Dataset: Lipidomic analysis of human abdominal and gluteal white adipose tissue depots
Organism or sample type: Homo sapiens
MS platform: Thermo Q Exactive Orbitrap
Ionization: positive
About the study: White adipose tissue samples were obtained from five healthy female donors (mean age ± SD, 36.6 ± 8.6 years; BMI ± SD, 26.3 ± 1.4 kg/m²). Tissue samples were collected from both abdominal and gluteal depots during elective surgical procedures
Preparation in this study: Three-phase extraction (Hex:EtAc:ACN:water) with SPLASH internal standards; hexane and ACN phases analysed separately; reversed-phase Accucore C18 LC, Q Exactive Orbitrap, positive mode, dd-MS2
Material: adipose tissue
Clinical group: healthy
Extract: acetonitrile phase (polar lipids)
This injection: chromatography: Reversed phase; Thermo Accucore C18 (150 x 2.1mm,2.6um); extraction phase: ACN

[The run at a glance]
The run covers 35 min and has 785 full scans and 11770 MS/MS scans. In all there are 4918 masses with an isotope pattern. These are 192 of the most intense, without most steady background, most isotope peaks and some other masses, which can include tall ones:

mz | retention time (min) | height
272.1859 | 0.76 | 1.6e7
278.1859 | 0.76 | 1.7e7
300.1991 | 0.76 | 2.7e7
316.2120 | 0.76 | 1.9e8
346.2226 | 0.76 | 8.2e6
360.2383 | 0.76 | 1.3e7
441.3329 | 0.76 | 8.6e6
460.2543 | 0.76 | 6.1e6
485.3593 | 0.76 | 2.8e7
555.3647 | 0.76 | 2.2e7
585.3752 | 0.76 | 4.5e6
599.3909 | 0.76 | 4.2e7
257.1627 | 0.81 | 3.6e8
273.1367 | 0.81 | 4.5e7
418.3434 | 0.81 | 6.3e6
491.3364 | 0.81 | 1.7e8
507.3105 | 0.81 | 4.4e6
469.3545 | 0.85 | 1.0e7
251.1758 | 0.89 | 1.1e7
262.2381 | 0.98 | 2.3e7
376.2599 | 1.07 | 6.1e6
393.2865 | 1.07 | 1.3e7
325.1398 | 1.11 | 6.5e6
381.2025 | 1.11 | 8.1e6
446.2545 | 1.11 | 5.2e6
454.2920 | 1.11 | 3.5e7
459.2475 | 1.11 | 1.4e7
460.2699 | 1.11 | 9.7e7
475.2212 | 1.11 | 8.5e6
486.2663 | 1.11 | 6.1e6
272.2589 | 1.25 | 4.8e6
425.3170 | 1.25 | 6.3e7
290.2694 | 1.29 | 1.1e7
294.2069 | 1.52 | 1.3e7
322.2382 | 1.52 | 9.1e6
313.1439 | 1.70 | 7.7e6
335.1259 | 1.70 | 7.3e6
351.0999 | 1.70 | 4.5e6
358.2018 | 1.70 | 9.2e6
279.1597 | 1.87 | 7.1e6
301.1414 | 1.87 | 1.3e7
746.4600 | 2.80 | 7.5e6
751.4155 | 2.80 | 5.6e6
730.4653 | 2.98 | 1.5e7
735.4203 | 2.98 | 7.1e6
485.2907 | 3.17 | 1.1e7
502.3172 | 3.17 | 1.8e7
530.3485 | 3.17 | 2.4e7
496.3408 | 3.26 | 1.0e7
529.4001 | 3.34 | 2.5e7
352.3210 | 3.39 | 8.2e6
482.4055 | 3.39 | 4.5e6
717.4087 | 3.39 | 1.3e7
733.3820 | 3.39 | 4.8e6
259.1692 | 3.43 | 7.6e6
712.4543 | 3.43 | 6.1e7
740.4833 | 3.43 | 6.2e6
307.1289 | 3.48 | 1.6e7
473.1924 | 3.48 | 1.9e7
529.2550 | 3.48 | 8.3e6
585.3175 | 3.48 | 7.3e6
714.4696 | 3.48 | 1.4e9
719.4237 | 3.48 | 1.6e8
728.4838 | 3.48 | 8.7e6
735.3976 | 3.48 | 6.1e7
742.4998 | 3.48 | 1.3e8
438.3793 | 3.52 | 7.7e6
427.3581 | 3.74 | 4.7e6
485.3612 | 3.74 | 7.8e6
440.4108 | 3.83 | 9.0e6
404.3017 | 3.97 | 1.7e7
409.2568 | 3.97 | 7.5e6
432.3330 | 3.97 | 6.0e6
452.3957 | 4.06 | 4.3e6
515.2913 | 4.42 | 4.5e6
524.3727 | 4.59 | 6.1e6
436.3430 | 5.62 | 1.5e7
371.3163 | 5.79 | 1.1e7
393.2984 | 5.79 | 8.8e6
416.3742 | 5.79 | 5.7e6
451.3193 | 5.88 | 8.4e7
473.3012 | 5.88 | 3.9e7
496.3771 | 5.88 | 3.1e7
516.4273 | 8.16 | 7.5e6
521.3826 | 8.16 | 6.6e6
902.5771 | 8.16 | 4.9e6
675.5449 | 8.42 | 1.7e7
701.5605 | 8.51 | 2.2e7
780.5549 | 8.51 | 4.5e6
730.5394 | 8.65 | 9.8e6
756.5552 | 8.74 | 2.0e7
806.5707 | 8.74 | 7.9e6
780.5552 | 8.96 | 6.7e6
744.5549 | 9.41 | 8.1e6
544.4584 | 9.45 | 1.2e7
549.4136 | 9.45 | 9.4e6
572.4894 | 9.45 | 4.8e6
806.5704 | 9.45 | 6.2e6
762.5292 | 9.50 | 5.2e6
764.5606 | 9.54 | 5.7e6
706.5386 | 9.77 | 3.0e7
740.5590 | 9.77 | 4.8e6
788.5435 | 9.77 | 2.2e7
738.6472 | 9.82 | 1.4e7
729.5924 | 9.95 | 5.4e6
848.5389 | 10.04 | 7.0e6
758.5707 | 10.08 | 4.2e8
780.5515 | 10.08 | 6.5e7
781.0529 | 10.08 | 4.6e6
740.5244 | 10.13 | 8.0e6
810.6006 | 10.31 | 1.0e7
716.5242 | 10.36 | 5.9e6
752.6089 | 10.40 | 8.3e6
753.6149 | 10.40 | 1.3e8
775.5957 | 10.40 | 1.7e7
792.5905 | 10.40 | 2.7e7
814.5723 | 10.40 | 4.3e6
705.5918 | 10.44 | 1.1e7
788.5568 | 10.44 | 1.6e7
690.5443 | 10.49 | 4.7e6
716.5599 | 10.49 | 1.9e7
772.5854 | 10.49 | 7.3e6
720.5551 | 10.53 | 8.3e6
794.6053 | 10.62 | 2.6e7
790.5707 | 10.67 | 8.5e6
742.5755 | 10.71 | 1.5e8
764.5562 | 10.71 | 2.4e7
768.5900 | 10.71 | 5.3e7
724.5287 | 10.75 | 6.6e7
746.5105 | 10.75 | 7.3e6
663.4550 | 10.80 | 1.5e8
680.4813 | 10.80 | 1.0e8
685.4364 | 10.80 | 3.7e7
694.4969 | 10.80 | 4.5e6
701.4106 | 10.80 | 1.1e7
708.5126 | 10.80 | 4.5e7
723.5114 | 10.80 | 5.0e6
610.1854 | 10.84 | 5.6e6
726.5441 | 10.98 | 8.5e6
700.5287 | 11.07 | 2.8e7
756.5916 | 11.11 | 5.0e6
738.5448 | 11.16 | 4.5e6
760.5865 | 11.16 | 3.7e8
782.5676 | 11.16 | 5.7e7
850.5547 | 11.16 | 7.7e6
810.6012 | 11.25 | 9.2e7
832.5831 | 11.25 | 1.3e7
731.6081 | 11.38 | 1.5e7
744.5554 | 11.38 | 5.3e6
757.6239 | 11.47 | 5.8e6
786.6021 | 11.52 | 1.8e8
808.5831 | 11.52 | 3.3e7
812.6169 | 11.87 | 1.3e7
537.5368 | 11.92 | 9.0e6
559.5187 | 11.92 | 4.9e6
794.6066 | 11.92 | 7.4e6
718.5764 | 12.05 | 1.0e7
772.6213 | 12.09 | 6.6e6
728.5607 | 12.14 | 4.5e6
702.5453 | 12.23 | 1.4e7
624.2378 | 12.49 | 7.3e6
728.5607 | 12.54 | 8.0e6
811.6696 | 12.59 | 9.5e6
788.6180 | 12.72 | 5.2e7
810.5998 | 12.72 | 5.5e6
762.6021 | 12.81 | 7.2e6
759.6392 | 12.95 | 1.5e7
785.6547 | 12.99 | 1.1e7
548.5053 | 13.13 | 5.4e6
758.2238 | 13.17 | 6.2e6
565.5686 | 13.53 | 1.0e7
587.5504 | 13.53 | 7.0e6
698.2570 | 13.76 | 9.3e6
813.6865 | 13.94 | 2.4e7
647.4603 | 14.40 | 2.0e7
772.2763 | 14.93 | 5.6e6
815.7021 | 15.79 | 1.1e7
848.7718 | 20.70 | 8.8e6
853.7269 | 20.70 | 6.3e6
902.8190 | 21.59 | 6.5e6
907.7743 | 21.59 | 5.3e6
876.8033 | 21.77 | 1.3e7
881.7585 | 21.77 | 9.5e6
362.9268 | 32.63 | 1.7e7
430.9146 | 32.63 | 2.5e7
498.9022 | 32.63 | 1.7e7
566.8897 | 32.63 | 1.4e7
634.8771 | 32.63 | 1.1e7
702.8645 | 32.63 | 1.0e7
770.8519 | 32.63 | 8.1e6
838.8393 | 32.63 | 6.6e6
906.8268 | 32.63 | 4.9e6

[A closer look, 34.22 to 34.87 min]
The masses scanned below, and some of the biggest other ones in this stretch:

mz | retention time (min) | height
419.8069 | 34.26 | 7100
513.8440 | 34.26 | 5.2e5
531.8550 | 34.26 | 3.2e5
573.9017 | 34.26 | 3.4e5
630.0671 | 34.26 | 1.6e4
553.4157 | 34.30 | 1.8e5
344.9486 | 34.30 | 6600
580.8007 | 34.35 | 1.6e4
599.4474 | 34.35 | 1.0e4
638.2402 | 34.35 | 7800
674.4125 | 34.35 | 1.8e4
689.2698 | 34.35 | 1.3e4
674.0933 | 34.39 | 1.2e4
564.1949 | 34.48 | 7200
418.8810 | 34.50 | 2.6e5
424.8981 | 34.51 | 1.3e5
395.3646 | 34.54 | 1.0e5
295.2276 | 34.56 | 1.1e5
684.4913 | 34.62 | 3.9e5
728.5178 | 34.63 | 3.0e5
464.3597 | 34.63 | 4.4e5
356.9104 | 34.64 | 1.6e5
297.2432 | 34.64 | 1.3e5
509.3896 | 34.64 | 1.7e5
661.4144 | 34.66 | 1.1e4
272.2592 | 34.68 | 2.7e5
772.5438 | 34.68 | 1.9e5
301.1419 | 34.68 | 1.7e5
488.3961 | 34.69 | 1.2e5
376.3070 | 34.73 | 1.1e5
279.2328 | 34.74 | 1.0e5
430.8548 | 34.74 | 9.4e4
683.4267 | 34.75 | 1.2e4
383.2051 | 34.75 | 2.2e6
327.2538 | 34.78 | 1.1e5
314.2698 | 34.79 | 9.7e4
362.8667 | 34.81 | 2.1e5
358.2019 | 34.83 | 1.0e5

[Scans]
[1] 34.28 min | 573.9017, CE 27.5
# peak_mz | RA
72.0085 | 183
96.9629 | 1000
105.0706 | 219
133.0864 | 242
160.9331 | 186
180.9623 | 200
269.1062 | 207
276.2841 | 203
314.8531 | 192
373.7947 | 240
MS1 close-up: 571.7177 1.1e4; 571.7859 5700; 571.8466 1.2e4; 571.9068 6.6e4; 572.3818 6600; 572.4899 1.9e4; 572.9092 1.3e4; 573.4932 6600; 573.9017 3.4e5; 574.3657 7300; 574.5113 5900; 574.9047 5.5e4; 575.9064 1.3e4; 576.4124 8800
Small ions: 133.0864 C6H13O3+, 105.0706 C8H9+, 72.0085 C2H2NO2+. Commonly read as 133.0864 (polyethylene glycol unit), though other structures fit. Formula: undetermined. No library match.

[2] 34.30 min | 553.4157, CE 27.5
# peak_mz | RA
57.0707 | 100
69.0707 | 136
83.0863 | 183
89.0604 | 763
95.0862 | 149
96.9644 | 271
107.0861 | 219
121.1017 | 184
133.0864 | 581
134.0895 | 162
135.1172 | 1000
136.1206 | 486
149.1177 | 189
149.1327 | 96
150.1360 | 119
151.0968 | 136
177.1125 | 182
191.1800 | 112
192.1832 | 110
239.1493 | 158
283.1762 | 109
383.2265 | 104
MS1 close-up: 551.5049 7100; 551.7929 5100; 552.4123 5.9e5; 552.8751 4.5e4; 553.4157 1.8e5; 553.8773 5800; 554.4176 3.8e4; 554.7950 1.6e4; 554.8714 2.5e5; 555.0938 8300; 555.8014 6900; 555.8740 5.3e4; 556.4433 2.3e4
Small ions: 151.0968 C6H15O4+, 149.1327 C11H17+, 149.1177 C7H17O3+, 135.1172 C10H15+, 133.0864 C6H13O3+, 121.1017 C9H13+, 107.0861 C8H11+, 95.0862 C7H11+, 89.0604 C4H9O2+, 83.0863 C6H11+. Commonly read as 133.0864 (polyethylene glycol unit), 89.0604 (polyethylene glycol unit), though other structures fit. Formula: undetermined. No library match.

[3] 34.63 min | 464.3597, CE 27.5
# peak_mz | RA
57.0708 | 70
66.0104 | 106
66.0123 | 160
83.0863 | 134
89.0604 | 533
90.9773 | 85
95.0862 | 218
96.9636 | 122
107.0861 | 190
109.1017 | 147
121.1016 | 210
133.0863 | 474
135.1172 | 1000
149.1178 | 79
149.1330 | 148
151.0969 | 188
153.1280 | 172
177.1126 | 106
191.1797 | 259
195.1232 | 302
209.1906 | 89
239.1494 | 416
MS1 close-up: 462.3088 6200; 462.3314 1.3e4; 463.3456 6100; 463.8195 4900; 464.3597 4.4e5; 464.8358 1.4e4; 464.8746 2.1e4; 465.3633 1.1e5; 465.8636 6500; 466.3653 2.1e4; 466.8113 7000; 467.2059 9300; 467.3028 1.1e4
Ranked ion formulas (unconfirmed): C24H50NO7+, score 0.77. Top candidate: [M+NH4]+ of C24H46O7. If C24H50NO7+: peaks explained: 239.1494 C10H23O6+, 209.1906 C14H25O+, 195.1232 C8H19O5+, 191.1797 C14H23+, 153.1280 C10H17O+, 151.0969 C6H15O4+, 149.1330 C11H17+, 149.1178 C7H17O3+, 135.1172 C10H15+, 121.1016 C9H13+, 109.1017 C8H13+, 107.0861 C8H11+, 95.0862 C7H11+, 83.0863 C6H11+, 57.0708 C4H9+. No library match.

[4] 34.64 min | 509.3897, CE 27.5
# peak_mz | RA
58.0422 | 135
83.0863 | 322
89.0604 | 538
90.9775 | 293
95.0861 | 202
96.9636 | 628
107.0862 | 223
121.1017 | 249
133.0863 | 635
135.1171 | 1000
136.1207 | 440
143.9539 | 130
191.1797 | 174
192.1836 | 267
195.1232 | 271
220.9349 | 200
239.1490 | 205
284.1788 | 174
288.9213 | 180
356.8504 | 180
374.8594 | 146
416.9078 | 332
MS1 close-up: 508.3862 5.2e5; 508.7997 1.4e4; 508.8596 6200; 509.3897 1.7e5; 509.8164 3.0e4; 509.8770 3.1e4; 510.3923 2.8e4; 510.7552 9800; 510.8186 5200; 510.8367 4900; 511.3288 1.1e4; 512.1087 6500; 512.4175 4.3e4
Ion C26H54NO8+, likely [M+NH4]+ of C26H50O8; structure open. What was isolated is the M+1 isotope of that ion. Confidence 0.72.

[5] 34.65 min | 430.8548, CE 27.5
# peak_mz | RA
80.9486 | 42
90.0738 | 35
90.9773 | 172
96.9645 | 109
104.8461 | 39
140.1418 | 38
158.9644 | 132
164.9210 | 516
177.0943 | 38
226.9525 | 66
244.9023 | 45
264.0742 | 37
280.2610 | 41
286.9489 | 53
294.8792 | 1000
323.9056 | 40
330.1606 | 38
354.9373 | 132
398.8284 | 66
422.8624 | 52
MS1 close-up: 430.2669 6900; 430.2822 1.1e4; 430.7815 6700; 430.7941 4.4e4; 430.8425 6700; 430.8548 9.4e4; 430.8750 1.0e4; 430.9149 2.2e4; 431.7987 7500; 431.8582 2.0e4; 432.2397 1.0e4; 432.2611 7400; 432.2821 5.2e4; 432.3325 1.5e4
Reads as inorganic or metal-containing ion. Confidence 0.80.

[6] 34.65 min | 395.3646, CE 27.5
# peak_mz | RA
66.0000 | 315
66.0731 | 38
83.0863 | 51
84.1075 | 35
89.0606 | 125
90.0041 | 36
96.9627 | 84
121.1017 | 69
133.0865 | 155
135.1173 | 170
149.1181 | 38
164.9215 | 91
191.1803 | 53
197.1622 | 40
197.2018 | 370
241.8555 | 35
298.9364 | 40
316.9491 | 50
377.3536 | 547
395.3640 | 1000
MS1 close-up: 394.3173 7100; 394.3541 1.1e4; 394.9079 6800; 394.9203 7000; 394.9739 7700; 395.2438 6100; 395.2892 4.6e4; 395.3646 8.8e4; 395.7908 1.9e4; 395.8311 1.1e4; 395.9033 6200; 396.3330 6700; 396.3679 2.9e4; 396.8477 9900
Tentative composition C24H47N2O2+. Confidence 0.72. The spectrum may be mixed.
Annotated peaks:
395.3640 = precursor
377.3536 = C24H45N2O+ (loss of H2O)
197.2018 = C12H25N2+
191.1803 = C14H23+
135.1173 = C10H15+
121.1017 = C9H13+
83.0863 = C6H11+

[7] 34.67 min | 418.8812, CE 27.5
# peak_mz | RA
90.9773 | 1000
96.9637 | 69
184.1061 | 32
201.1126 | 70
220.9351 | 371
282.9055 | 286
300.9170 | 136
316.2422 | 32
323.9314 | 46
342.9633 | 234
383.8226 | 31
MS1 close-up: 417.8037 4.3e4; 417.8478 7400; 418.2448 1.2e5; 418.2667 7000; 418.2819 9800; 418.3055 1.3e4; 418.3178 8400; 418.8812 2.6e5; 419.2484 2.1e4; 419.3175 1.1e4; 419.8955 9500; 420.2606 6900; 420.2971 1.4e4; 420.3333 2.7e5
Reads as inorganic or metal-containing ion. Confidence 0.80.

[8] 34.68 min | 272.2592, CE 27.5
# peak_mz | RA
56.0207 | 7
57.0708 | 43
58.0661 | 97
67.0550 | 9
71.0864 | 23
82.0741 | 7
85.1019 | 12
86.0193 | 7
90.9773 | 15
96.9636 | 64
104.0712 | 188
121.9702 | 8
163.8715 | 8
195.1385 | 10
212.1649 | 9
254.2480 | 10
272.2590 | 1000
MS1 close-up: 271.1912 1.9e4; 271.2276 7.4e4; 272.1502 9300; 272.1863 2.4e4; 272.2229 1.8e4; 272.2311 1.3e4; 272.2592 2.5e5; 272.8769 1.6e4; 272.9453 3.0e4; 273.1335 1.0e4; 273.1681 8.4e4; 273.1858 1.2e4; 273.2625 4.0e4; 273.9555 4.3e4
Tentatively 2-(Dodecyldimethylammonio)acetate, CCCCCCCCCCCC[N+](C)(C)CC(=O)[O-] or a related isomer (C16H33NO2, [M+H]+). Confidence 0.68. Likely class: Carboxylic acids and derivatives.
Annotated peaks:
272.2590 = precursor
254.2480 = C16H32NO+ (loss of H2O)
104.0712 = C4H10NO2+
85.1019 = C6H13+
71.0864 = C5H11+
67.0550 = C5H7+
58.0661 = C3H8N+
57.0708 = C4H9+

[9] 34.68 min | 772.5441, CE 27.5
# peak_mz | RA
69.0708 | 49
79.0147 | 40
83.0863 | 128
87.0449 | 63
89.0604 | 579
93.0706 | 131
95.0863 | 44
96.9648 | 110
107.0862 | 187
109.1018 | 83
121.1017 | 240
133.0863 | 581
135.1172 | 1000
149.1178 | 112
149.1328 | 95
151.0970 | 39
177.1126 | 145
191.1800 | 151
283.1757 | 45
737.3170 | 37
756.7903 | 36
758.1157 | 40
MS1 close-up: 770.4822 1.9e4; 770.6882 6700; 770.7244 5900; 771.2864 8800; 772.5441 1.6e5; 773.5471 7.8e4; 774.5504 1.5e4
Tentative composition C38H78NO14+. The call may need more than this one scan. Confidence 0.80.
Annotated peaks:
283.1757 = C12H27O7+
191.1800 = C14H23+
177.1126 = C8H17O4+
149.1328 = C11H17+
149.1178 = C7H17O3+
135.1172 = C10H15+
133.0863 = C6H13O3+
121.1017 = C9H13+
109.1018 = C8H13+
107.0862 = C8H11+
95.0863 = C7H11+
93.0706 = C7H9+
89.0604 = C4H9O2+
87.0449 = C4H7O2+
83.0863 = C6H11+
69.0708 = C5H9+

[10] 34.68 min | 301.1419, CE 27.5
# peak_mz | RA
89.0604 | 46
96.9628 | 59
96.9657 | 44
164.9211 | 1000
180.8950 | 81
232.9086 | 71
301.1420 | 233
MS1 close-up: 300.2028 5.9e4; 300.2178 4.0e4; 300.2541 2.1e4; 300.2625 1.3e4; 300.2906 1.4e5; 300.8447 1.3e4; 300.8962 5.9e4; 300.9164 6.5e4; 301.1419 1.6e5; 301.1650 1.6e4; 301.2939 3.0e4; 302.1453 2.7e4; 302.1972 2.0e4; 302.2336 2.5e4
The ion is C16H22NaO4+. Another ion of the same compound would help confirm this. Some main peaks are unassigned, so the spectrum may be mixed. The spectrum may be mixed.

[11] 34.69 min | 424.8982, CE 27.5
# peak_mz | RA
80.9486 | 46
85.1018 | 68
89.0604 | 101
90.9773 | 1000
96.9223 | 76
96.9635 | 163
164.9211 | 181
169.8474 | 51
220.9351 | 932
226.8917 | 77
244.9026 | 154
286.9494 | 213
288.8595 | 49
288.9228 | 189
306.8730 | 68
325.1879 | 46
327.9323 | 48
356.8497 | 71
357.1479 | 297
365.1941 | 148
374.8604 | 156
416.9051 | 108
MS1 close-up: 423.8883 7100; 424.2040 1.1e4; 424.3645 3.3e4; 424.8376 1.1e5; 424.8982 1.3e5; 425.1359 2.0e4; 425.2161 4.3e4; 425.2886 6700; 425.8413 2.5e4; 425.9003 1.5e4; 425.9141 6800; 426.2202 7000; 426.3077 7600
Reads as inorganic or metal-containing ion. Confidence 0.65. The spectrum may be mixed.

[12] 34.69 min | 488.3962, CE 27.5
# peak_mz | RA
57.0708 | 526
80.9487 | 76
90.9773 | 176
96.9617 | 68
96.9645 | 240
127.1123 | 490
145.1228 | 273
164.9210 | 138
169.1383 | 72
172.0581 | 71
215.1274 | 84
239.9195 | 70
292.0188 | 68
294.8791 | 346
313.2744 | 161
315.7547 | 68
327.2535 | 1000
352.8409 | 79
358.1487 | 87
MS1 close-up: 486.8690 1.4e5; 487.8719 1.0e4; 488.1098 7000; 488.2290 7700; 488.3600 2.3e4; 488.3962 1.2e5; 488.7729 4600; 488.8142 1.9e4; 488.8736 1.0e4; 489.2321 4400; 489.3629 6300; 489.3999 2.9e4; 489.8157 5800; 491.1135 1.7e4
Tentative composition C27H54NO6+.
Annotated peaks:
327.2535 = C19H35O4+
313.2744 = C19H37O3+
145.1228 = C8H17O2+
127.1123 = C8H15O+
57.0708 = C4H9+

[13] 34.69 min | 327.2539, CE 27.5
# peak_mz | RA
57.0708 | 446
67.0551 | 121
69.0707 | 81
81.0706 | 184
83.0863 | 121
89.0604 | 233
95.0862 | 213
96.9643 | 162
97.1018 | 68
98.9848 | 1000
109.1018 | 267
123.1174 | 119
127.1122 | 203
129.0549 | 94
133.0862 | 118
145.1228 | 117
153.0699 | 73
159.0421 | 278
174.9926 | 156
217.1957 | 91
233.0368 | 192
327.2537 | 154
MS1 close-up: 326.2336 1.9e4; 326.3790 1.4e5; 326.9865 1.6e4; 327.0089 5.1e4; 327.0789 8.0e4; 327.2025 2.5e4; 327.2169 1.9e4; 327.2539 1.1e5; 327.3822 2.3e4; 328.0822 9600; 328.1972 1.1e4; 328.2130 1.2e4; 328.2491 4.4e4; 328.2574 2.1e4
Tentative composition C19H35O4+. Possibly formed in the source. Confidence 0.72. The spectrum may be mixed.
Annotated peaks:
327.2537 = precursor
217.1957 = C16H25+
145.1228 = C8H17O2+
129.0549 = C6H9O3+
127.1122 = C8H15O+
123.1174 = C9H15+
109.1018 = C8H13+
97.1018 = C7H13+
95.0862 = C7H11+
83.0863 = C6H11+
81.0706 = C6H9+
69.0707 = C5H9+
67.0551 = C5H7+
57.0708 = C4H9+

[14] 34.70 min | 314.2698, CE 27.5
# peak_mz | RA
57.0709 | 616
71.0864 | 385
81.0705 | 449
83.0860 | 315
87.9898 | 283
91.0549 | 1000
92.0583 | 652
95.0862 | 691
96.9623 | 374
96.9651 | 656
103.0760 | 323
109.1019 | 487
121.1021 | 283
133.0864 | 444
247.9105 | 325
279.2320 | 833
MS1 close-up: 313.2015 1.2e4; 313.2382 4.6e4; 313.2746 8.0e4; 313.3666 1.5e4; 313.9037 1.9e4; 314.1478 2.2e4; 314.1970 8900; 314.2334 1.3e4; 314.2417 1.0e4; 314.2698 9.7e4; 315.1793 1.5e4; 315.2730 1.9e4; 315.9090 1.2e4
A weak lead: FA 18:2;O, C18H32O3, [M+NH4]+. Confidence 0.51. The spectrum may be mixed.
Annotated peaks:
279.2320 = C18H31O2+ (loss of H2O + NH3)
121.1021 = C9H13+
109.1019 = C8H13+
103.0760 = C5H11O2+
95.0862 = C7H11+
91.0549 = C7H7+
83.0860 = C6H11+
81.0705 = C6H9+
71.0864 = C5H11+
57.0709 = C4H9+

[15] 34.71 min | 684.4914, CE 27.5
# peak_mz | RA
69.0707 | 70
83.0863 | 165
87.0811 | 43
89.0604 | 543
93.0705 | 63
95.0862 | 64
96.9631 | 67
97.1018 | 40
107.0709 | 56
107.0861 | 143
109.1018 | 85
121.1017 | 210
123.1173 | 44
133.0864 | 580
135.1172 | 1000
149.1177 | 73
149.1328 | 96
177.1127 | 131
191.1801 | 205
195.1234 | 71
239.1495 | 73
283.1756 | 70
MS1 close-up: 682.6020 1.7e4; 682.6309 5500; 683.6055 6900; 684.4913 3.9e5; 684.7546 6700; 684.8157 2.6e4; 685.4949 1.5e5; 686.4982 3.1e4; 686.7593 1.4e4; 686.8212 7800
Ion C34H70NO12+, likely [M+NH4]+ of C34H66O12; structure open. Confidence 0.70.
Ranked candidates for C34H66O12 [M+NH4]+:
21% CC(C)CC(C)(C#CC(C)(CC(C)C)OCCOCCOCCOCCOCCO)OCCOCCOCCOCCOCCO
79% something else
Annotated peaks:
283.1756 = C12H27O7+
239.1495 = C10H23O6+
195.1234 = C8H19O5+
191.1801 = C14H23+
177.1127 = C8H17O4+
149.1328 = C11H17+
149.1177 = C7H17O3+
135.1172 = C10H15+
133.0864 = C6H13O3+
123.1173 = C9H15+
121.1017 = C9H13+
109.1018 = C8H13+
107.0861 = C8H11+
107.0709 = C4H11O3+
95.0862 = C7H11+
93.0705 = C7H9+
89.0604 = C4H9O2+
87.0811 = C5H11O+
83.0863 = C6H11+
69.0707 = C5H9+

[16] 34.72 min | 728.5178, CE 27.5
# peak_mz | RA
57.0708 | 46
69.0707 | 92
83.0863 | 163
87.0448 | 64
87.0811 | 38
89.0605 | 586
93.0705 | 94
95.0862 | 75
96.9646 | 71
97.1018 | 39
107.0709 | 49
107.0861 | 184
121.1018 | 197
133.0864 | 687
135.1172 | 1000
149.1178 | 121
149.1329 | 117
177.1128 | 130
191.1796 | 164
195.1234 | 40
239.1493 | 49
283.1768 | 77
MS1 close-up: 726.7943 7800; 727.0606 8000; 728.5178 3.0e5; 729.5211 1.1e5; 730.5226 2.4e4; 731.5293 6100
Tentative composition C36H74NO13+. The call may need more than this one scan. Confidence 0.81.
Ranked candidates for C36H70O13 [M+NH4]+:
12% CCCCCCCCCC(=O)OCCOCCOCCOCCOCCOCCOCCOCCOCCOCCOC(=O)CCCCC
8% CCCCC(CC)C(=O)OCCOCCOCCOCCOCCOCCOCCOCCOCCOCCOC(=O)C(CC)CCCC
4% CCCCCCCC(=O)OCCOCCOCCOCCOCCOCCOCCOCCOCCOCCOC(=O)C(CC)CCCC
76% something else
Annotated peaks:
283.1768 = C12H27O7+
239.1493 = C10H23O6+
195.1234 = C8H19O5+
191.1796 = C14H23+
177.1128 = C8H17O4+
149.1329 = C11H17+
149.1178 = C7H17O3+
135.1172 = C10H15+
133.0864 = C6H13O3+
121.1018 = C9H13+
107.0861 = C8H11+
107.0709 = C4H11O3+
95.0862 = C7H11+
93.0705 = C7H9+
89.0605 = C4H9O2+
87.0448 = C4H7O2+
83.0863 = C6H11+
69.0707 = C5H9+
57.0708 = C4H9+

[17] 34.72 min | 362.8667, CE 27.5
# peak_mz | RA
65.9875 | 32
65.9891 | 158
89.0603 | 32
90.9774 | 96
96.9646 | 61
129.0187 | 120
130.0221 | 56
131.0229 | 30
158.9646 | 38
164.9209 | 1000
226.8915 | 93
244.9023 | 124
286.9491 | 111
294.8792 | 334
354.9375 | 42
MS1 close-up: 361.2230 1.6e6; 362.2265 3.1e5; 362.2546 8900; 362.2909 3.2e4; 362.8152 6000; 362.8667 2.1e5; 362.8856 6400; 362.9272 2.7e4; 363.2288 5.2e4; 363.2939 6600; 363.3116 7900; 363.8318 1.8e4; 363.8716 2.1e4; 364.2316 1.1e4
Reads as inorganic or metal-containing ion. Confidence 0.80.

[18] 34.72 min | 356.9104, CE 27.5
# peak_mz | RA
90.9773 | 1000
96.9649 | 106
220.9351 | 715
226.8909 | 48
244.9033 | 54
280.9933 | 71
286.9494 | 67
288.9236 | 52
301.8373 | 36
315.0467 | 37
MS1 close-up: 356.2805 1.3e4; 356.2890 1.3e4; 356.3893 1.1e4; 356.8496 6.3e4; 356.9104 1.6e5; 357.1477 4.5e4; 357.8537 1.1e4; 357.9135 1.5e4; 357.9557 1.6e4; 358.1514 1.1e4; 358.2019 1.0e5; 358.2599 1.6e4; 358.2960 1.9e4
Reads as inorganic or metal-containing ion. This scan alone may not settle the call. Confidence 0.78.

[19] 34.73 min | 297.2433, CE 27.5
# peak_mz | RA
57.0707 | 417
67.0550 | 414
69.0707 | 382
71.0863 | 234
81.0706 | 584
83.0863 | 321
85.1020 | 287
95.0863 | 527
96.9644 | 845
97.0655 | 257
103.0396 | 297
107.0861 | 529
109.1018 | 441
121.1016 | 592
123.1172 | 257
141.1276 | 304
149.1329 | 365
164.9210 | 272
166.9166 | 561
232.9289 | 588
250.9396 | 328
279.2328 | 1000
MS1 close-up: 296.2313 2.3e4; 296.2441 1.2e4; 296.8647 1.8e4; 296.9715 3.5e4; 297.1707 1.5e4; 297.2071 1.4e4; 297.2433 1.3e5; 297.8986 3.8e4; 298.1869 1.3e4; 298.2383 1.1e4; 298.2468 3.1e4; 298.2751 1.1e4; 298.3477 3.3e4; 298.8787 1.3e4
Ion C18H33O3+, likely [M+H]+ of C18H32O3; structure open. Confidence 0.84.
Annotated peaks:
279.2328 = C18H31O2+ (loss of H2O)
149.1329 = C11H17+
141.1276 = C9H17O+
123.1172 = C9H15+
121.1016 = C9H13+
109.1018 = C8H13+
107.0861 = C8H11+
103.0396 = C4H7O3+
97.0655 = C6H9O+
95.0863 = C7H11+
85.1020 = C6H13+
83.0863 = C6H11+
81.0706 = C6H9+
71.0863 = C5H11+
69.0707 = C5H9+
67.0550 = C5H7+
57.0707 = C4H9+

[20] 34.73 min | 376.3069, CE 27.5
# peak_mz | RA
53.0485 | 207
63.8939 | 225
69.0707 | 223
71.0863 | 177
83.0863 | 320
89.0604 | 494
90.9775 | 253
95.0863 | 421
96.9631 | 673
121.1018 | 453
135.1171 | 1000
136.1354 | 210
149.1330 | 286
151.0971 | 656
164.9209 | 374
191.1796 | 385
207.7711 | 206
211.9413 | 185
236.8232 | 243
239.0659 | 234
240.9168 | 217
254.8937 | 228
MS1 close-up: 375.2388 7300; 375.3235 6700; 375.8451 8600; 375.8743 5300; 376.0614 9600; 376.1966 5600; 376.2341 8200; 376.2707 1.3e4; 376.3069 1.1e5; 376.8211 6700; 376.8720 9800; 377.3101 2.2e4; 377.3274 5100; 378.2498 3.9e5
Tentative composition C20H42NO5+. Confidence 0.81.
Ranked candidates for C20H38O5 [M+NH4]+:
16% 3-(10-hydroxydecanoyloxy)decanoic acid, CCCCCCCC(CC(=O)O)OC(=O)CCCCCCCCCO
4% 2,3,4-trihydroxybutyl 4,8,12-trimethyltridec-3-enoate, CC(=CCC(=O)OCC(O)C(O)CO)CCCC(C)CCCC(C)C
80% something else
Annotated peaks:
191.1796 = C14H23+
151.0971 = C6H15O4+
149.1330 = C11H17+
135.1171 = C10H15+
121.1018 = C9H13+
95.0863 = C7H11+
83.0863 = C6H11+
71.0863 = C5H11+
69.0707 = C5H9+

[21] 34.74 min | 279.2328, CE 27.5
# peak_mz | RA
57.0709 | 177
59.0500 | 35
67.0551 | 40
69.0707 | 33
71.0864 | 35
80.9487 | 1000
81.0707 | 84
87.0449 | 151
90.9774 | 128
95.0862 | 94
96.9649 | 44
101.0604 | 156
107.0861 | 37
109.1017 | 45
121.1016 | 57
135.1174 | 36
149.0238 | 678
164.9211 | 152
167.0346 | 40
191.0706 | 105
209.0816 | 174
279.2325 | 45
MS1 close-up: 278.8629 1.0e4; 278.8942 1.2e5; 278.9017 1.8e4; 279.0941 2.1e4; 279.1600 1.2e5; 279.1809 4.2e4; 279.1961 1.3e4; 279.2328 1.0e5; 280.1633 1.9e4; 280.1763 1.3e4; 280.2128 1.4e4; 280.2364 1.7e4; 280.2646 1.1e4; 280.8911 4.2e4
The ion is C18H31O2+. This scan alone may not settle the call. Some main peaks are unassigned, so the spectrum may be mixed. The spectrum may be mixed.

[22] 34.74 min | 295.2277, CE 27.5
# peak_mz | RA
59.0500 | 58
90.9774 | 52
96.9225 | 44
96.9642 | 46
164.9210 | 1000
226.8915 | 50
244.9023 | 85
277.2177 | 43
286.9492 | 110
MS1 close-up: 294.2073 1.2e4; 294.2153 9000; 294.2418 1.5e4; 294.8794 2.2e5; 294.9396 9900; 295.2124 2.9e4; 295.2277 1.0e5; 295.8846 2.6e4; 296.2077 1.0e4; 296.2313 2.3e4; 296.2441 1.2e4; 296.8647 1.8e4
Tentative composition C18H31O3+. Some main peaks are unassigned, so the spectrum may be mixed. The spectrum may be mixed.

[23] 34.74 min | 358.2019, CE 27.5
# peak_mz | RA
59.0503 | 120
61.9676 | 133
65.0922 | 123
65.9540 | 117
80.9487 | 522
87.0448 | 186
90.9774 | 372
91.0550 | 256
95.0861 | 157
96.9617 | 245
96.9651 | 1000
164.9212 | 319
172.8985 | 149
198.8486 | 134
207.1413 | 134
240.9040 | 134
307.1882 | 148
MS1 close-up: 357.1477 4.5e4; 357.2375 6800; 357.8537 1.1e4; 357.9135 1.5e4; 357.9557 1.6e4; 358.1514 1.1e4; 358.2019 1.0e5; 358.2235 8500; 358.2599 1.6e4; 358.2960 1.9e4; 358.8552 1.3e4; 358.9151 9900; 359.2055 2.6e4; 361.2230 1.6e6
Tentative composition C21H28NO4+. This scan alone may not settle the call. Some main peaks are unassigned, so the spectrum may be mixed.

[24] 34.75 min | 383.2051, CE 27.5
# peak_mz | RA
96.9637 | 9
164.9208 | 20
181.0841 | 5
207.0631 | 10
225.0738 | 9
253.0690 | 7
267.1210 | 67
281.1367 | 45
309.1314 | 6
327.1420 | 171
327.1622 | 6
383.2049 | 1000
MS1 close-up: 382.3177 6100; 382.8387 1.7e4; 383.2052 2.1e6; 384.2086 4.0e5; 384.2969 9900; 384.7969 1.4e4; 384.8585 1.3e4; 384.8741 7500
[M+Na]+ of C18H32O7, probably Tributyl citrate, CCCCOC(=O)CC(O)(CC(=O)OCCCC)C(=O)OCCCC. Confidence 0.88. Likely class: Carboxylic acids and derivatives.
Ranked candidates for C18H32O7 [M+Na]+:
88% Tributyl citrate, CCCCOC(=O)CC(O)(CC(=O)OCCCC)C(=O)OCCCC
6% tris(2-methylpropyl) 2-hydroxypropane-1,2,3-tricarboxylate, CC(C)COC(=O)CC(O)(CC(=O)OCC(C)C)C(=O)OCC(C)C
6% something else
Annotated peaks:
383.2049 = precursor
327.1420 = C14H24NaO7+ (loss of C4H8)
281.1367 = C13H22NaO5+
267.1210 = C12H20NaO5+
225.0738 = C9H14NaO5+
207.0631 = C9H12NaO4+

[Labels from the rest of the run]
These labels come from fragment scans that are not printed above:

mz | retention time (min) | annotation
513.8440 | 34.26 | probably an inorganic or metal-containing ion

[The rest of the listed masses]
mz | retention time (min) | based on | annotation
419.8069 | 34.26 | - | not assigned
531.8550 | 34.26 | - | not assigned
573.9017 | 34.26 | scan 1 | not assigned
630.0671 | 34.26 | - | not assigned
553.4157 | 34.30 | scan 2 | not assigned
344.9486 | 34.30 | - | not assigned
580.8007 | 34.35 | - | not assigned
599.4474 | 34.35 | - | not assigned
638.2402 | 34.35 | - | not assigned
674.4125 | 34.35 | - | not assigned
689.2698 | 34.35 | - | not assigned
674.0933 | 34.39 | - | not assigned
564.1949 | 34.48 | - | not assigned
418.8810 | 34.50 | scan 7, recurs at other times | probably an inorganic or metal-containing ion (perhaps background, or a peak's tail)
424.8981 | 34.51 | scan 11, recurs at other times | probably an inorganic or metal-containing ion (perhaps background, or a peak's tail)
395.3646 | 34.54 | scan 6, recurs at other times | tentatively C24H47N2O2+ (the spectrum may be mixed) (perhaps background, or a peak's tail)
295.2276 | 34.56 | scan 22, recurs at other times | tentatively C18H31O3+ (the spectrum may be mixed) (perhaps background, or a peak's tail)
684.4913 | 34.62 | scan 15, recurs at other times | probably C34H66O12 [M+NH4]+ (perhaps background, or a peak's tail)
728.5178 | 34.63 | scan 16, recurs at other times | tentatively C36H74NO13+ (perhaps background, or a peak's tail)
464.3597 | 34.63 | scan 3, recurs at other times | not assigned (perhaps background, or a peak's tail)
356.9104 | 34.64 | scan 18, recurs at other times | probably an inorganic or metal-containing ion (perhaps background, or a peak's tail)
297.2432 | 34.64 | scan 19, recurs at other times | probably C18H32O3 [M+H]+ (perhaps background, or a peak's tail)
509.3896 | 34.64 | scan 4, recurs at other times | perhaps an isotope peak of C26H54NO8+ (perhaps background, or a peak's tail)
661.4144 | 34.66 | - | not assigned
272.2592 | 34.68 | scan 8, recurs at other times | tentatively 2-(Dodecyldimethylammonio)acetate or an isomer, C16H33NO2 [M+H]+, usually a lab contaminant (perhaps background, or a peak's tail)
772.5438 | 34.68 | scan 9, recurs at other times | tentatively C38H78NO14+ (perhaps background, or a peak's tail)
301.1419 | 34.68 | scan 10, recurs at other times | probably C16H22NaO4+ (the spectrum may be mixed) (perhaps background, or a peak's tail)
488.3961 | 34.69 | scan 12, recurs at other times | tentatively C27H54NO6+ (perhaps background, or a peak's tail)
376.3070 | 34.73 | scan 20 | tentatively C20H42NO5+
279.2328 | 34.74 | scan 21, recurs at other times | probably C18H31O2+ (the spectrum may be mixed) (perhaps background, or a peak's tail)
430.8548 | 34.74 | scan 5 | probably an inorganic or metal-containing ion
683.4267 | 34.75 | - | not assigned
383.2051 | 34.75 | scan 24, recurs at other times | likely Tributyl citrate, C18H32O7 [M+Na]+, usually a lab contaminant (perhaps background, or a peak's tail)
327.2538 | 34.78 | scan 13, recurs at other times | tentatively C19H35O4+ (the spectrum may be mixed) (perhaps background, or a peak's tail)
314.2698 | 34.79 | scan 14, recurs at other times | tentatively FA 18:2;O, C18H32O3 [M+NH4]+ (the spectrum may be mixed) (perhaps background, or a peak's tail)
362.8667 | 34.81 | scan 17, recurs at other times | probably an inorganic or metal-containing ion (perhaps background, or a peak's tail)
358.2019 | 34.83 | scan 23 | tentatively C21H28NO4+ (the spectrum may be mixed)